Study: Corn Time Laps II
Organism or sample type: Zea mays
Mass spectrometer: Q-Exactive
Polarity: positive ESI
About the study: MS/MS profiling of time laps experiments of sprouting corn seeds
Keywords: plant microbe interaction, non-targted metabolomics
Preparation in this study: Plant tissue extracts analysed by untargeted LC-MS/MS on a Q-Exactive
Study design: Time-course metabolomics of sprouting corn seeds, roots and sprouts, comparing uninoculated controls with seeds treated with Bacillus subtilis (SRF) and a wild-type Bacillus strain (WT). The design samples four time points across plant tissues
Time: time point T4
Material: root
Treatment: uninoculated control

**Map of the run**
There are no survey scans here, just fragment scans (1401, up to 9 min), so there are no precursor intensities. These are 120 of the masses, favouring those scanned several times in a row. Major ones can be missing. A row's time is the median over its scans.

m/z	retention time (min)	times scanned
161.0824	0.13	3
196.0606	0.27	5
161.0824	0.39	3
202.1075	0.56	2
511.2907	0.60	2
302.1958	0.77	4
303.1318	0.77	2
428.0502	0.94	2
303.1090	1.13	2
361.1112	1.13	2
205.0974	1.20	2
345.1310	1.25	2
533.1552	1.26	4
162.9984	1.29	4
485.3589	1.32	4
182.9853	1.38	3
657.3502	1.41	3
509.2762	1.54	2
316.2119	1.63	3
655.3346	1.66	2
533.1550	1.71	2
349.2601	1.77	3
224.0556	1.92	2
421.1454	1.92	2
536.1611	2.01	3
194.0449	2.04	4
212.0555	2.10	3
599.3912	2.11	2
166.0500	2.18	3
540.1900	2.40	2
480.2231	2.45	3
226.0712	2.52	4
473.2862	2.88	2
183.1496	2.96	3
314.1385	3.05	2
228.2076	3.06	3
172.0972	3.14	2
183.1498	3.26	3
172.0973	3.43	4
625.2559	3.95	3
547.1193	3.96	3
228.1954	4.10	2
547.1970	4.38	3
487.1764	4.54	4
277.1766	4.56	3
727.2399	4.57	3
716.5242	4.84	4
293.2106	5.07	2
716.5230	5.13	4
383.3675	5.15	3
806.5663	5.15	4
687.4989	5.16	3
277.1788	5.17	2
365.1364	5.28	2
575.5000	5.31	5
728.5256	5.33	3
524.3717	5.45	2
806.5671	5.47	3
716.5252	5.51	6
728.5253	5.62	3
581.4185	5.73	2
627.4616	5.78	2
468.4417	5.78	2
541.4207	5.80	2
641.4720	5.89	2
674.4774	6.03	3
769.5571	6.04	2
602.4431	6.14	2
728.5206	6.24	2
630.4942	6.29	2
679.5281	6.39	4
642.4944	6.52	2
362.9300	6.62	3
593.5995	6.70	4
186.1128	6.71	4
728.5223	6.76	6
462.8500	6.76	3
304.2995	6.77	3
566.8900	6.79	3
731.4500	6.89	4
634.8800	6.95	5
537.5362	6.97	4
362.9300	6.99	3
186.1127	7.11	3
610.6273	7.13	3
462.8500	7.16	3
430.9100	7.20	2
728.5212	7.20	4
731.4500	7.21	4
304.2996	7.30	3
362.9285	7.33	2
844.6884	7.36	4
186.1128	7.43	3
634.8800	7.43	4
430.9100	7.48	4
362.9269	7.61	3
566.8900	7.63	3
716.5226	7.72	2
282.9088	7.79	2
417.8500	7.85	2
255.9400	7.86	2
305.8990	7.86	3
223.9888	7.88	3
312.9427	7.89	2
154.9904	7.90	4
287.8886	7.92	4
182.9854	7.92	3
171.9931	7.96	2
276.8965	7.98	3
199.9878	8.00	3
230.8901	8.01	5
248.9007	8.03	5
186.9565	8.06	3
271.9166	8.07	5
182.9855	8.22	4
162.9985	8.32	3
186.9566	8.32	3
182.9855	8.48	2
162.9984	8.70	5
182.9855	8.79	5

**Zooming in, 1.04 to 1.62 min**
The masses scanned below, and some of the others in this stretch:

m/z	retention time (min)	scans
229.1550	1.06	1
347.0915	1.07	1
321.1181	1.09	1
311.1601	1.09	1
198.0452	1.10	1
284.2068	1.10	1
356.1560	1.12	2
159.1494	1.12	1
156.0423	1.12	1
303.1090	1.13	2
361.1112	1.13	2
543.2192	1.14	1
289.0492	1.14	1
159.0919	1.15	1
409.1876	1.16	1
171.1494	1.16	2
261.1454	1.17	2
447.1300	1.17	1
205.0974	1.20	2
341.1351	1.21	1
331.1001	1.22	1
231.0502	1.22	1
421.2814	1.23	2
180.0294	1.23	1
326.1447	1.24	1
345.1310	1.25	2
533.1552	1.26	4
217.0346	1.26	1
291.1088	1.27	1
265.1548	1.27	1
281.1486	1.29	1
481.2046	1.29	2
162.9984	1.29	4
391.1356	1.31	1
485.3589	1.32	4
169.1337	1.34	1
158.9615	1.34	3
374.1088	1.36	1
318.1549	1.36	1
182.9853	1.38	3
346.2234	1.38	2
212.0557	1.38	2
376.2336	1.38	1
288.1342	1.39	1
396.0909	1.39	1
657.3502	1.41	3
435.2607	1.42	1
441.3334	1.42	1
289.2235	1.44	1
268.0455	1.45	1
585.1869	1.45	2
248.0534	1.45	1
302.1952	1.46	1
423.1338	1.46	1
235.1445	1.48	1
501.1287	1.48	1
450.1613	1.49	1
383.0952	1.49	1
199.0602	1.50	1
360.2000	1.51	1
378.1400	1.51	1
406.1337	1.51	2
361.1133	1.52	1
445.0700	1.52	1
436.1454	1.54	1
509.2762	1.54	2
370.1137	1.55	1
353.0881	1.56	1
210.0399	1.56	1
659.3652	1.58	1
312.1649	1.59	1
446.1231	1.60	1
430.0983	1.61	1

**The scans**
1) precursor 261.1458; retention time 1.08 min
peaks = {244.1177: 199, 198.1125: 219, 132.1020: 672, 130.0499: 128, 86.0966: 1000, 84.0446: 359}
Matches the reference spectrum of gamma-Glutamylleucine. Formula C11H20N2O5, ion [M+H]+, structure CC(C)CC(NC(=O)CCC(N)C(=O)O)C(=O)O. Isomers are not excluded.
Assigned peaks:
- 84.0446 = C4H6NO+ (C7H15NO4 lost)
- 86.0966 = C5H12N+ (C6H9NO5 lost)
- 130.0499 = C5H8NO3+ (C6H13NO2 lost)
- 132.1020 = C6H14NO2+ (C5H7NO3 lost)
- 198.1125 = C10H16NO3+ (CH5NO2 lost)
- 244.1177 = C11H18NO5+ (NH3 lost)

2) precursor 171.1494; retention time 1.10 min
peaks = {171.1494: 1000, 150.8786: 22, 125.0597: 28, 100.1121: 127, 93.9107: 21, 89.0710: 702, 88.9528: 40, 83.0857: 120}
C9H19N2O+; most likely C9H18N2O as [M+H]+. No structure assigned. Estimated probability 0.93.
Ranked candidates for C9H18N2O [M+H]+:
- 2-amino-N-cyclohexylpropanamide, CC(N)C(=O)NC1CCCCC1 0.04
- 2-(methylamino)-N-(1-methylcyclopentyl)acetamide, CNCC(=O)NC1(C)CCCC1 0.04
- 1-Cyclohexyl-3-ethylurea, CCNC(=O)NC1CCCCC1 0.04
- something else 0.88
Assigned peaks:
- 83.0857 = C6H11+ (C3H8N2O lost)
- 89.0710 = C3H9N2O+ (C6H10 lost)
- 100.1121 = C6H14N+ (C3H5NO lost)
- 171.1494 = precursor

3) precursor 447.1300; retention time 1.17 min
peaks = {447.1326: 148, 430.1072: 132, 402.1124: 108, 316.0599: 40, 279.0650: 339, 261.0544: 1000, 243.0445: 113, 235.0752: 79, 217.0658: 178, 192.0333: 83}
Formula candidates: C22H24ClN2O6+ 0.11.

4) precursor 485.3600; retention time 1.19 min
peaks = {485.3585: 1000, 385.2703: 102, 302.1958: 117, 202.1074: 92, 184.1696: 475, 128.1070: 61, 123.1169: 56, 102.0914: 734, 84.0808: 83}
C26H49N2O6+; most likely C26H48N2O6 as [M+H]+. No structure assigned. Estimated probability 0.98. Likely class: Piperidines.
Ranked candidates for C26H48N2O6 [M+H]+:
- CC1(C)CC(OC(=O)CCC(=O)OC2CC(C)(C)N(CCO)C(C)(C)C2)CC(C)(C)N1CCO 0.49
- CCON1C(C)(C)CC(OC(=O)CCC(=O)OC2CC(C)(C)N(OCC)C(C)(C)C2)CC1(C)C 0.05
- something else 0.46
Assigned peaks:
- 84.0808 = C5H10N+
- 102.0914 = C5H12NO+
- 123.1169 = C9H15+
- 128.1070 = C7H14NO+
- 184.1696 = C11H22NO+
- 202.1074 = C9H16NO4+
- 302.1958 = C15H28NO5+ (C11H21NO lost)
- 385.2703 = C20H37N2O5+ (C6H12O lost)
- 485.3585 = precursor

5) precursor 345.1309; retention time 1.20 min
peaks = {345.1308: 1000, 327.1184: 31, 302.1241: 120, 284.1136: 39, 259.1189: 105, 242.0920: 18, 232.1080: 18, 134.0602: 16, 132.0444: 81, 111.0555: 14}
Best ion formula, uncertain: C15H17N6O4+. Estimated probability 0.51.
Assigned peaks:
- 111.0555 = C5H7N2O+
- 132.0444 = C8H6NO+
- 134.0602 = C8H8NO+
- 232.1080 = C12H14N3O2+ (C3H3N3O2 lost)
- 242.0920 = C13H12N3O2+ (C2H5N3O2 lost)
- 259.1189 = C13H15N4O2+ (C2H2N2O2 lost)
- 284.1136 = C14H14N5O2+ (CH3NO2 lost)
- 302.1241 = C14H16N5O3+ (HNCO lost)
- 327.1184 = C15H15N6O3+ (H2O lost)
- 345.1308 = precursor

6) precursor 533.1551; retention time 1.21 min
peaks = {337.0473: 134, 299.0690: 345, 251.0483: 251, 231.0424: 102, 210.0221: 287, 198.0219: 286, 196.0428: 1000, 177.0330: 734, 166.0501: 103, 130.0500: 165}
C20H29N4O11S+; most likely C20H28N4O11S as [M+H]+. No structure assigned. Estimated probability 0.81.
Assigned peaks:
- 130.0500 = C5H8NO3+
- 166.0501 = C8H8NO3+
- 196.0428 = C9H10NO2S+
- 198.0219 = C8H8NO3S+
- 210.0221 = C9H8NO3S+
- 299.0690 = C12H15N2O5S+

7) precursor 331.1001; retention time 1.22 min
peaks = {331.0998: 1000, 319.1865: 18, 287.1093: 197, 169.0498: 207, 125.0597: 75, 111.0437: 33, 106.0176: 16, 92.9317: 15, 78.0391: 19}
Best ion formula, uncertain: C12H20NaO9+. Estimated probability 0.54.
Assigned peaks:
- 111.0437 = C6H7O2+
- 125.0597 = C7H9O2+
- 169.0498 = C8H9O4+
- 287.1093 = C11H20NaO7+ (CO2 lost)
- 331.0998 = precursor

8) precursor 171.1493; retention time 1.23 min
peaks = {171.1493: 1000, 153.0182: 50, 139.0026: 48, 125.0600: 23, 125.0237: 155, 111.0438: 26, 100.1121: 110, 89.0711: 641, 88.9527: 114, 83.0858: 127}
C9H19N2O+; most likely C9H18N2O as [M+H]+. No structure assigned. Estimated probability 0.91.
Ranked candidates for C9H18N2O [M+H]+:
- 2-amino-N-cyclohexylpropanamide, CC(N)C(=O)NC1CCCCC1 0.04
- 2-(methylamino)-N-(1-methylcyclopentyl)acetamide, CNCC(=O)NC1(C)CCCC1 0.04
- 1-Cyclohexyl-3-ethylurea, CCNC(=O)NC1CCCCC1 0.04
- something else 0.88
Assigned peaks:
- 83.0858 = C6H11+ (C3H8N2O lost)
- 89.0711 = C3H9N2O+ (C6H10 lost)
- 100.1121 = C6H14N+ (C3H5NO lost)
- 171.1493 = precursor

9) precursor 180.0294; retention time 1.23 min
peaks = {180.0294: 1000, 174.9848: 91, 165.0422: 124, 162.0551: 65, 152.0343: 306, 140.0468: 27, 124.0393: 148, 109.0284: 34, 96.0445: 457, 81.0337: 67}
Ion formula C8H6NO4+; adduct and structure open. A better scan would help confirm this. Estimated probability 0.96.
Ranked candidates for C8H5NO4 [M+H]+:
- 7-hydroxy-4H-1,4-benzoxazine-2,3-dione, O=c1[nH]c2ccc(O)cc2oc1=O 0.26
- something else 0.74
Assigned peaks:
- 81.0337 = C5H5O+ (C3HNO3 lost)
- 96.0445 = C5H6NO+ (C3O3 lost)
- 109.0284 = C6H5O2+ (C2HNO2 lost)
- 124.0393 = C6H6NO2+ (C2O2 lost)
- 152.0343 = C7H6NO3+ (CO lost)
- 180.0294 = precursor

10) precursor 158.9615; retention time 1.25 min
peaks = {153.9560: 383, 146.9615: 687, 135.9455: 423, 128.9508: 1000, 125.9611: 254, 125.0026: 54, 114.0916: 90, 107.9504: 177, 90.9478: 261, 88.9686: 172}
Likely salt cluster ion. Estimated probability 0.80.

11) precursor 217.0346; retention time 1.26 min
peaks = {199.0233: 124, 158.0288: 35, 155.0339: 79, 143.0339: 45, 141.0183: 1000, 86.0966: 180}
Formula only (level 4): ion C8H9O7+; adduct uncertain.
Assigned peaks:
- 141.0183 = C6H5O4+ (C2H4O3 lost)
- 143.0339 = C6H7O4+ (C2H2O3 lost)
- 155.0339 = C7H7O4+ (CH2O3 lost)
- 199.0233 = C8H7O6+ (H2O lost)

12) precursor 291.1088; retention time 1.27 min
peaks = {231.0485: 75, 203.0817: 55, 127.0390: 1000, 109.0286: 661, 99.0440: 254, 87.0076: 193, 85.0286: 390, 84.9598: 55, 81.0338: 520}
Ion formula C12H19O8+; adduct and structure open. Estimated probability 1.00. Likely class: Organooxygen compounds.
Ranked candidates for C12H20O9 [M+H-H2O]+:
- CC(C)OC1OC(COC(=O)CC(=O)O)C(O)C(O)C1O (in silico) 0.18
- something else 0.82
Assigned peaks:
- 81.0338 = C5H5O+
- 85.0286 = C4H5O2+
- 87.0076 = C3H3O3+
- 99.0440 = C5H7O2+ (C7H12O6 lost)
- 109.0286 = C6H5O2+ (C6H14O6 lost)
- 127.0390 = C6H7O3+ (C6H12O5 lost)

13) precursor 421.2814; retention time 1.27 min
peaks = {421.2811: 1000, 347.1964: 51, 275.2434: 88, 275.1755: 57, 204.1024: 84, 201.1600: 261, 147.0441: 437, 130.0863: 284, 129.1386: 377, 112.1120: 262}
C22H37N4O4+; most likely C22H36N4O4 as [M+H]+. No structure assigned. Estimated probability 0.89.
Assigned peaks:
- 112.1120 = C7H14N+
- 129.1386 = C7H17N2+
- 130.0863 = C6H12NO2+
- 147.0441 = C9H7O2+
- 201.1600 = C10H21N2O2+
- 204.1024 = C12H14NO2+
- 275.1755 = C16H23N2O2+ (C6H14N2O2 lost)
- 275.2434 = C13H31N4O2+ (C9H6O2 lost)
- 347.1964 = C19H27N2O4+ (C3H10N2 lost)
- 421.2811 = precursor

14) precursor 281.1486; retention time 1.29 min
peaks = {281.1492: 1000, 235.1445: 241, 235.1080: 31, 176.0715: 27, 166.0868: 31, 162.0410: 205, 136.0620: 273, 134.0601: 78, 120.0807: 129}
C14H21N2O4+; most likely C14H20N2O4 as [M+H]+. No structure assigned. A better scan would help confirm this. Estimated probability 0.72.
Assigned peaks:
- 120.0807 = C8H10N+ (C6H11NO4 lost)
- 134.0601 = C8H8NO+ (C6H13NO3 lost)
- 166.0868 = C9H12NO2+ (C5H9NO2 lost)
- 176.0715 = C10H10NO2+ (C4H11NO2 lost)
- 235.1080 = C12H15N2O3+ (C2H6O lost)
- 235.1445 = C13H19N2O2+ (CH2O2 lost)
- 281.1492 = precursor

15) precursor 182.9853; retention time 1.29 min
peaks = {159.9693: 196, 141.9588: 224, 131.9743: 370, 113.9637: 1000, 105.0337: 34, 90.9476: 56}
Likely inorganic or metal-containing ion. Estimated probability 0.80.

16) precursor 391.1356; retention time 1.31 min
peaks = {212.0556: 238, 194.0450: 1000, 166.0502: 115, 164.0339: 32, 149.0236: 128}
[M+NH4]+ of C15H19NO10; probably DIMBOA + O-Hex, COc1ccc2c(c1)OC(OC1OC(CO)C(O)C(O)C1O)C(=O)N2O or a near isomer. Estimated probability 0.86.
Assigned peaks:
- 149.0236 = C8H5O3+
- 166.0502 = C8H8NO3+
- 194.0450 = C9H8NO4+ (C6H15NO6 lost)
- 212.0556 = C9H10NO5+ (C6H13NO5 lost)

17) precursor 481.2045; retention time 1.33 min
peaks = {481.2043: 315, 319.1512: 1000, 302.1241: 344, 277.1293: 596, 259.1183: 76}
Mass differences fit C6H10O5 to 319.1512. Formula candidates: C19H33N2O12+ 0.15.

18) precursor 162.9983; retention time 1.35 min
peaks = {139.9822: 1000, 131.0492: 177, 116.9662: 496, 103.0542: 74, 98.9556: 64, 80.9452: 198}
Likely inorganic or metal-containing ion. Estimated probability 0.80.

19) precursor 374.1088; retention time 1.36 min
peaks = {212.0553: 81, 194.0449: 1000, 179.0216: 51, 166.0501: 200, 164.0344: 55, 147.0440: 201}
Comes out with scan 16, and the two masses fit one molecule, C15H19NO10, as [M+NH4]+ there and [M+H]+ here. [M+H]+ of C15H19NO10; probably DIMBOA + O-Hex, COc1ccc2c(c1)OC(OC1OC(CO)C(O)C(O)C1O)C(=O)N2O or a near isomer. Estimated probability 0.83. Likely class: Organooxygen compounds.
Ranked candidates for C15H19NO10 [M+H]+:
- DIMBOA + O-Hex, COc1ccc2c(c1)OC(OC1OC(CO)C(O)C(O)C1O)C(=O)N2O 0.40
- COc1ccc2c(c1)OC(O)C(=O)N2OC1OC(CO)C(O)C(O)C1O 0.04
- COc1ccc2c(c1)ON(O)C(=O)C2OC1OC(CO)C(O)C(O)C1O 0.03
- something else 0.53
Assigned peaks:
- 147.0440 = C9H7O2+
- 164.0344 = C8H6NO3+
- 166.0501 = C8H8NO3+
- 194.0449 = C9H8NO4+ (C6H12O6 lost)
- 212.0553 = C9H10NO5+ (C6H10O5 lost)

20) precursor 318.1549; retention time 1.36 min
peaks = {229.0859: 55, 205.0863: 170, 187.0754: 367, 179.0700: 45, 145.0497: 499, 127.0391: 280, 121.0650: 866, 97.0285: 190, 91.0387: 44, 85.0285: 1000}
Salidroside, C14H20O7, [M+NH4]+, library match (level 2). SMILES OCC1OC(OCCc2ccc(O)cc2)C(O)C(O)C1O Alternative with the same formula: 2-[4-(2-hydroxyethyl)phenoxy]-6-(hydroxymethyl)oxane-3,4,5-triol (OCCc1ccc(OC2OC(CO)C(O)C(O)C2O)cc1).
Assigned peaks:
- 85.0285 = C4H5O2+
- 91.0387 = C3H7O3+
- 97.0285 = C5H5O2+
- 121.0650 = C8H9O+ (C6H15NO6 lost)
- 127.0391 = C6H7O3+ (C8H17NO4 lost)
- 145.0497 = C6H9O4+ (C8H15NO3 lost)
- 187.0754 = C12H11O2+
- 205.0863 = C12H13O3+
- 229.0859 = C14H13O3+

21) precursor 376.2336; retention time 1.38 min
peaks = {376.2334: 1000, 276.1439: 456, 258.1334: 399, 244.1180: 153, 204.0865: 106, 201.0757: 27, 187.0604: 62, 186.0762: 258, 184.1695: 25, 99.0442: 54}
Formula candidates: C18H34NO7+ 0.86. If C18H34NO7+: peaks explained: 276.1439 C12H22NO6+, 258.1334 C12H20NO5+, 244.1180 C11H18NO5+, 204.0865 C8H14NO5+, 201.0757 C9H13O5+, 187.0604 C8H11O5+, 186.0762 C8H12NO4+, 184.1695 C11H22NO+, 99.0442 C5H7O2+.

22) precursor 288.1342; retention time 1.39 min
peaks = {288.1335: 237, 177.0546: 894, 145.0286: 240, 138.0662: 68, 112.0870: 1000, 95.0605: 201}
Ion formula C15H18N3O3+; adduct and structure open. Estimated probability 0.99.
Assigned peaks:
- 95.0605 = C5H7N2+ (C10H11NO3 lost)
- 112.0870 = C5H10N3+ (C10H8O3 lost)
- 138.0662 = C6H8N3O+ (C9H10O2 lost)
- 145.0286 = C9H5O2+ (C6H13N3O lost)
- 177.0546 = C10H9O3+ (C5H9N3 lost)
- 288.1335 = precursor

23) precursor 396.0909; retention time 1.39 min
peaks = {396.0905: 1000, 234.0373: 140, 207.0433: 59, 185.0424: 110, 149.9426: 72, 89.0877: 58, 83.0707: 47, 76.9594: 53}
Comes out with scan 16, and together they fit one molecule, C15H19NO10, as [M+NH4]+ there and [M+Na]+ here. Tentatively DIMBOA + O-Hex, COc1ccc2c(c1)OC(OC1OC(CO)C(O)C(O)C1O)C(=O)N2O or a related isomer (C15H19NO10, [M+Na]+). Estimated probability 0.53.
Assigned peaks:
- 185.0424 = C6H10NaO5+
- 234.0373 = C9H9NNaO5+ (C6H10O5 lost)
- 396.0905 = precursor

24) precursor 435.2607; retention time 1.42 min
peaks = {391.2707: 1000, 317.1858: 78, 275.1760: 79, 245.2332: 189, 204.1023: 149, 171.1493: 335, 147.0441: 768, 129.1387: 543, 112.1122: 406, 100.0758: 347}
C22H35N4O5+; most likely C22H34N4O5 as [M+H]+. No structure assigned. Estimated probability 0.91.
Ranked candidates for C22H34N4O5 [M+H]+:
- NCCCN(CCCCNCCCNC(=O)CC(=O)O)C(=O)C=Cc1ccc(O)cc1 (in silico) 0.09
- O=C(O)CC(=O)NCCCNCCCCNCCCNC(=O)C=Cc1ccc(O)cc1 (in silico) 0.05
- something else 0.86
Assigned peaks:
- 100.0758 = C5H10NO+
- 112.1122 = C7H14N+
- 129.1387 = C7H17N2+
- 147.0441 = C9H7O2+
- 171.1493 = C9H19N2O+
- 204.1023 = C12H14NO2+
- 245.2332 = C12H29N4O+ (C10H6O4 lost)
- 275.1760 = C16H23N2O2+ (C6H12N2O3 lost)
- 317.1858 = C18H25N2O3+ (C4H10N2O2 lost)
- 391.2707 = C21H35N4O3+ (CO2 lost)

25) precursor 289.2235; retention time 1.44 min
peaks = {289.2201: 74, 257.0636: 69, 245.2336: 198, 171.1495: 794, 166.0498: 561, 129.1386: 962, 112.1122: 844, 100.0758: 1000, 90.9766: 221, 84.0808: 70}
C13H29N4O3+; most likely C13H28N4O3 as [M+H]+. No structure assigned. Estimated probability 0.92.
Ranked candidates for C13H28N4O3 [M+H]+:
- NCCCNCCCCNCCCNC(=O)CC(=O)O (in silico) 0.19
- something else 0.81
Assigned peaks:
- 84.0808 = C5H10N+
- 100.0758 = C5H10NO+ (C8H19N3O2 lost)
- 112.1122 = C7H14N+ (C6H15N3O3 lost)
- 129.1386 = C7H17N2+ (C6H12N2O3 lost)
- 171.1495 = C9H19N2O+ (C4H10N2O2 lost)
- 245.2336 = C12H29N4O+ (CO2 lost)

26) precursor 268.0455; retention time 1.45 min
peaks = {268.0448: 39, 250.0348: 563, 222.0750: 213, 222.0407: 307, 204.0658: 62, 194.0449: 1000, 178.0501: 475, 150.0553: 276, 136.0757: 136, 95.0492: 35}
C11H10NO7+; most likely C11H9NO7 as [M+H]+. No structure assigned. Estimated probability 0.94.
Assigned peaks:
- 136.0757 = C8H10NO+ (C3O6 lost)
- 150.0553 = C8H8NO2+ (C3H2O5 lost)
- 178.0501 = C9H8NO3+ (C2H2O4 lost)
- 194.0449 = C9H8NO4+ (C2H2O3 lost)
- 222.0407 = C10H8NO5+ (CH2O2 lost)
- 250.0348 = C11H8NO6+ (H2O lost)
- 268.0448 = precursor

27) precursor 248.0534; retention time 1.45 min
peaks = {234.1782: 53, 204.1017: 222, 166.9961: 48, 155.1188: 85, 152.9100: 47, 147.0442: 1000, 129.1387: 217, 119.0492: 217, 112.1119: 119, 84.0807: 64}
No confident match or formula.

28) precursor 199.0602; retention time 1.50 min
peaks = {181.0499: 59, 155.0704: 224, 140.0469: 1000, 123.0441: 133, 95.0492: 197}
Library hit: Syringic acid; C9H10O5; [M+H]+; COc1cc(C(=O)O)cc(OC)c1O.
Assigned peaks:
- 95.0492 = C6H7O+ (C3H4O4 lost)
- 123.0441 = C7H7O2+ (C2H4O3 lost)
- 140.0469 = C7H8O3+•
- 155.0704 = C8H11O3+ (CO2 lost)
- 181.0499 = C9H9O4+ (H2O lost)

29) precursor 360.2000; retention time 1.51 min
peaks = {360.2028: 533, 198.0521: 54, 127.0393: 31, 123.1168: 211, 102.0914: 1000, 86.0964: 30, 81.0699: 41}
C17H30NO7+; most likely C17H29NO7 as [M+H]+. No structure assigned. Estimated probability 0.90.
Ranked candidates for C17H29NO7 [M+H]+:
- CC1(C)CC(OC(=O)CC(CC(=O)O)C(=O)O)CC(C)(C)N1CCO (in silico) 0.13
- something else 0.87
Assigned peaks:
- 81.0699 = C6H9+
- 102.0914 = C5H12NO+
- 123.1168 = C9H15+
- 360.2028 = precursor

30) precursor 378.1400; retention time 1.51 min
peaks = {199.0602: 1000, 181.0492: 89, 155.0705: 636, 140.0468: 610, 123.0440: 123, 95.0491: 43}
[M+NH4]+ of C15H20O10: Glucosyringic acid, COc1cc(C(=O)O)cc(OC)c1OC1OC(CO)C(O)C(O)C1O, or an isomer much like it. Estimated probability 0.92.
Ranked candidates for C15H20O10 [M+NH4]+:
- Glucosyringic acid, COc1cc(C(=O)O)cc(OC)c1OC1OC(CO)C(O)C(O)C1O 0.40
- Benzoic acid + 1O, 2MeO, O-Hex, COc1cc(C(=O)OC2OC(CO)C(O)C(O)C2O)cc(OC)c1O 0.12
- something else 0.48
Assigned peaks:
- 95.0491 = C6H7O+
- 123.0440 = C7H7O2+
- 140.0468 = C7H8O3+•
- 155.0705 = C8H11O3+
- 181.0492 = C9H9O4+ (C6H15NO6 lost)
- 199.0602 = C9H11O5+ (C6H13NO5 lost)

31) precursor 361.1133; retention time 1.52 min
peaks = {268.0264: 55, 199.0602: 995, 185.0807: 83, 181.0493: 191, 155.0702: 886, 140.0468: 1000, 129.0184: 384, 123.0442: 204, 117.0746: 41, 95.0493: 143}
Elutes with scan 30, and together they fit one molecule, C15H20O10, as [M+NH4]+ there and [M+H]+ here. So this ion is probably C15H21O10+.
Ranked candidates for C15H20O10 [M+H]+:
- Benzoic acid + 1O, 2MeO, O-Hex, COc1cc(C(=O)OC2OC(CO)C(O)C(O)C2O)cc(OC)c1O 0.29
- Glucosyringic acid, COc1cc(C(=O)O)cc(OC)c1OC1OC(CO)C(O)C(O)C1O 0.13
- something else 0.58
Assigned peaks:
- 95.0493 = C6H7O+
- 123.0442 = C7H7O2+
- 129.0184 = C5H5O4+
- 140.0468 = C7H8O3+•
- 155.0702 = C8H11O3+
- 181.0493 = C9H9O4+ (C6H12O6 lost)
- 185.0807 = C9H13O4+ (C6H8O6 lost)
- 199.0602 = C9H11O5+ (C6H10O5 lost)

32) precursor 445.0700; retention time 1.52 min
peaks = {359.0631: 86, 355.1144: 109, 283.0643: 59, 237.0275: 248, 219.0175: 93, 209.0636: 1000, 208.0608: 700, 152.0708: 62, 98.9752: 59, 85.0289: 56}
Low-mass fragments fit 85.0289 C4H5O2+. Formula candidates: C20H17N2O8S+ 0.29.

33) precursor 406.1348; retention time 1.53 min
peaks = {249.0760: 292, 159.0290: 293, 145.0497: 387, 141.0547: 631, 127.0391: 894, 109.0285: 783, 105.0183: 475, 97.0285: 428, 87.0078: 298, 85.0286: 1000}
C16H24NO11+; most likely C16H20O11 as [M+NH4]+. No structure assigned. Estimated probability 0.99.
Ranked candidates for C16H20O11 [M+NH4]+:
- COc1cc(OC2OC(COC(=O)CC(=O)O)C(O)C(O)C2O)ccc1O (in silico) 0.13
- something else 0.87
Assigned peaks:
- 85.0286 = C4H5O2+
- 87.0078 = C3H3O3+
- 97.0285 = C5H5O2+
- 105.0183 = C3H5O4+
- 109.0285 = C6H5O2+
- 127.0391 = C6H7O3+
- 141.0547 = C7H9O3+
- 145.0497 = C6H9O4+
- 159.0290 = C6H7O5+
- 249.0760 = C13H13O5+

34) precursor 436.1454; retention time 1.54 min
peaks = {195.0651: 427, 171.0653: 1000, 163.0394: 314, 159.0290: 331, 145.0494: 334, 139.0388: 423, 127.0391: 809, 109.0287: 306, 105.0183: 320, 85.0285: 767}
C17H26NO12+; most likely C17H22O12 as [M+NH4]+. No structure assigned. Estimated probability 0.99. Likely class: Organooxygen compounds.
Ranked candidates for C17H22O12 [M+NH4]+:
- COc1cc(OC2OC(COC(=O)CC(=O)O)C(O)C(O)C2O)cc(OC)c1O (in silico) 0.20
- something else 0.80
Assigned peaks:
- 85.0285 = C4H5O2+
- 105.0183 = C3H5O4+
- 109.0287 = C6H5O2+
- 127.0391 = C6H7O3+
- 139.0388 = C7H7O3+
- 145.0494 = C6H9O4+
- 159.0290 = C6H7O5+
- 163.0394 = C9H7O3+
- 171.0653 = C8H11O4+
- 195.0651 = C10H11O4+

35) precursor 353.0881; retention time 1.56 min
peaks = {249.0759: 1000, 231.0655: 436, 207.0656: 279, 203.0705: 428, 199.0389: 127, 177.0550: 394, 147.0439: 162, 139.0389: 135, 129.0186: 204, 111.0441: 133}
C16H17O9+; most likely C16H16O9 as [M+H]+. No structure assigned. Estimated probability 0.87.
Assigned peaks:
- 111.0441 = C6H7O2+
- 129.0186 = C5H5O4+
- 139.0389 = C7H7O3+
- 147.0439 = C9H7O2+
- 177.0550 = C10H9O3+ (C6H8O6 lost)
- 199.0389 = C12H7O3+ (C4H10O6 lost)
- 203.0705 = C12H11O3+ (C4H6O6 lost)
- 207.0656 = C11H11O4+ (C5H6O5 lost)
- 231.0655 = C13H11O4+ (C3H6O5 lost)
- 249.0759 = C13H13O5+ (C3H4O4 lost)

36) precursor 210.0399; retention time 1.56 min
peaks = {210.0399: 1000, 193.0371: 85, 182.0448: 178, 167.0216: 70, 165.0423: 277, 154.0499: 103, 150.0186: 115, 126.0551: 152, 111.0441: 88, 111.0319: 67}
Ion formula C9H8NO5+; adduct and structure open. Estimated probability 1.00.
Assigned peaks:
- 111.0319 = C5H5NO2+•
- 111.0441 = C6H7O2+ (C3HNO3 lost)
- 126.0551 = C6H8NO2+ (C3O3 lost)
- 150.0186 = C7H4NO3+ (C2H4O2 lost)
- 154.0499 = C7H8NO3+ (C2O2 lost)
- 165.0423 = C8H7NO3+•
- 167.0216 = C7H5NO4+•
- 182.0448 = C8H8NO4+ (CO lost)
- 193.0371 = C9H7NO4+•
- 210.0399 = precursor

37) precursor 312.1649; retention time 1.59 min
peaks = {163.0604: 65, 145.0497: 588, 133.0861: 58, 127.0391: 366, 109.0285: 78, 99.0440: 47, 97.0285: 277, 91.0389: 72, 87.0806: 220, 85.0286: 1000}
C12H26NO8+; most likely C12H22O8 as [M+NH4]+. No structure assigned. Estimated probability 1.00.
Assigned peaks:
- 85.0286 = C4H5O2+
- 87.0806 = C5H11O+
- 91.0389 = C3H7O3+
- 97.0285 = C5H5O2+
- 99.0440 = C5H7O2+
- 109.0285 = C6H5O2+
- 127.0391 = C6H7O3+
- 133.0861 = C6H13O3+ (C6H13NO5 lost)
- 145.0497 = C6H9O4+
- 163.0604 = C6H11O5+ (C6H15NO3 lost)

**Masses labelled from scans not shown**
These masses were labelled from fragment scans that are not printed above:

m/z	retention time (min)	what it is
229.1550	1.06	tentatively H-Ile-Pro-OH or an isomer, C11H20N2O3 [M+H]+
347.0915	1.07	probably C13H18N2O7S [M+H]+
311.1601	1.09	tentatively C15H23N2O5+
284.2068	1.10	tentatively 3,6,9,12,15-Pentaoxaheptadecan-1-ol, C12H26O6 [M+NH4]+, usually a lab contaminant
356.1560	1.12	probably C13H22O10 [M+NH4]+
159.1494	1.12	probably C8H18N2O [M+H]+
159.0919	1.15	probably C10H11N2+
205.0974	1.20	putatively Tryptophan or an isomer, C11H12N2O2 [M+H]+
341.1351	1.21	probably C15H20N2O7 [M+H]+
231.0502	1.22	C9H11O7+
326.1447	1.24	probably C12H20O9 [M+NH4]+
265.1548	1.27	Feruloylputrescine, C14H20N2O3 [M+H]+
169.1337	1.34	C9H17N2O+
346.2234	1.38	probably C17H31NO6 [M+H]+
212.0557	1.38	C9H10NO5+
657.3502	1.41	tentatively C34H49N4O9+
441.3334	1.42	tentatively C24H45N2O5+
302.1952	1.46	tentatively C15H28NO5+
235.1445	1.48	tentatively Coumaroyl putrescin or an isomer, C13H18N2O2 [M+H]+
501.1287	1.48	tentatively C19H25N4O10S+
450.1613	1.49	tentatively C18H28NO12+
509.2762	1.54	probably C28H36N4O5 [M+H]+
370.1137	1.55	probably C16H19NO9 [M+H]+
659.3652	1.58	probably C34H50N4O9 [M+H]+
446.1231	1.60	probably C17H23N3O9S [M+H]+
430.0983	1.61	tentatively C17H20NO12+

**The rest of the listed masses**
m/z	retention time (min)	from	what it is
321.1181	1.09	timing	probably [M+H-H2O]+ of the molecule that gives 356.1560 (C13H22O10)
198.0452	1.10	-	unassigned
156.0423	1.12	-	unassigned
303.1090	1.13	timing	probably [M+H-2H2O]+ of the molecule that gives 356.1560 (C13H22O10)
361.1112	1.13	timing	probably [M+Na]+ of the molecule that gives 356.1560 (C13H22O10)
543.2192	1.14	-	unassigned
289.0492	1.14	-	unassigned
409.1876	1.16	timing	probably [2M+H]+ of the molecule that gives 205.0974 (putatively Tryptophan or an isomer)
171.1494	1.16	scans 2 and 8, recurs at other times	probably C9H18N2O [M+H]+ (perhaps background, or a peak's tail)
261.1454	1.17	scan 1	putatively gamma-Glutamylleucine or an isomer, C11H20N2O5 [M+H]+
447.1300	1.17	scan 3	unassigned
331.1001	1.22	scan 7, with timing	probably [M+Na]+ of the molecule that gives 326.1447 (C12H20O9)
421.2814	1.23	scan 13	probably C22H36N4O4 [M+H]+
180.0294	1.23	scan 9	probably C8H6NO4+
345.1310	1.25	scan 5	tentatively C15H17N6O4+
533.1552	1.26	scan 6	probably C20H28N4O11S [M+H]+
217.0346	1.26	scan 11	C8H9O7+
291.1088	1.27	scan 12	C12H19O8+
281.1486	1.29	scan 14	probably C14H20N2O4 [M+H]+
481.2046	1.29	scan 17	unassigned
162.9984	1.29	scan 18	probably an inorganic or metal-containing ion
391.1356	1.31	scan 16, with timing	probably [M+NH4]+ of the molecule that gives 374.1088 (likely DIMBOA + O-Hex or an isomer)
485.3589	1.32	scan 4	probably C26H48N2O6 [M+H]+
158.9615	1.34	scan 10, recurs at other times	probably a salt cluster ion (perhaps background, or a peak's tail)
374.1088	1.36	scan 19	likely DIMBOA + O-Hex or an isomer, C15H19NO10 [M+H]+
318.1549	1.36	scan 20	putatively Salidroside or an isomer, C14H20O7 [M+NH4]+
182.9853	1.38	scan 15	probably an inorganic or metal-containing ion
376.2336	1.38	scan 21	unassigned
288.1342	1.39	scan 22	C15H18N3O3+
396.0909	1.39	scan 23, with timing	probably [M+Na]+ of the molecule that gives 374.1088 (likely DIMBOA + O-Hex or an isomer)
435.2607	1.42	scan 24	probably C22H34N4O5 [M+H]+
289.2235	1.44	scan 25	probably C13H28N4O3 [M+H]+
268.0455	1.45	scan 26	probably C11H9NO7 [M+H]+
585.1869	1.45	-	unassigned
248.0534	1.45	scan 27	unassigned
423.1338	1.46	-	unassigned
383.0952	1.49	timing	probably [M+Na]+ of the molecule that gives 378.1400 (Glucosyringic acid or an isomer)
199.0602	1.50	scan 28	putatively Syringic acid, C9H10O5 [M+H]+
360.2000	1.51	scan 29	probably C17H29NO7 [M+H]+
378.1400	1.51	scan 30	Glucosyringic acid or an isomer, C15H20O10 [M+NH4]+
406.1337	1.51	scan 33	probably C16H20O11 [M+NH4]+
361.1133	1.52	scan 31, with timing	probably [M+H]+ of the molecule that gives 378.1400 (Glucosyringic acid or an isomer)
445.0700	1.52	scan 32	unassigned
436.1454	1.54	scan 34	probably C17H22O12 [M+NH4]+
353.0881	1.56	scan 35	probably C16H16O9 [M+H]+
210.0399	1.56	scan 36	C9H8NO5+
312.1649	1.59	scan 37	probably C12H22O8 [M+NH4]+

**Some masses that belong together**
- At 1.12 min, 4 masses probably come from one molecule, C13H22O10: 356.1560 [M+NH4]+, 361.1112 [M+Na]+, 321.1181 [M+H-H2O]+ and 303.1090 [M+H-2H2O]+.
- At 1.20 min, 2 masses probably come from one molecule, putatively Tryptophan or an isomer (C11H12N2O2): 205.0974 [M+H]+ and 409.1876 [2M+H]+.
- At 1.24 min, 2 masses probably come from one molecule, C12H20O9: 326.1447 [M+NH4]+ and 331.1001 [M+Na]+.
- At 1.36 min, 3 masses probably come from one molecule, likely DIMBOA + O-Hex or an isomer (C15H19NO10): 374.1088 [M+H]+, 396.0909 [M+Na]+ and 391.1356 [M+NH4]+.
- At 1.51 min, 3 masses probably come from one molecule, Glucosyringic acid or an isomer (C15H20O10): 378.1400 [M+NH4]+, 361.1133 [M+H]+ and 383.0952 [M+Na]+.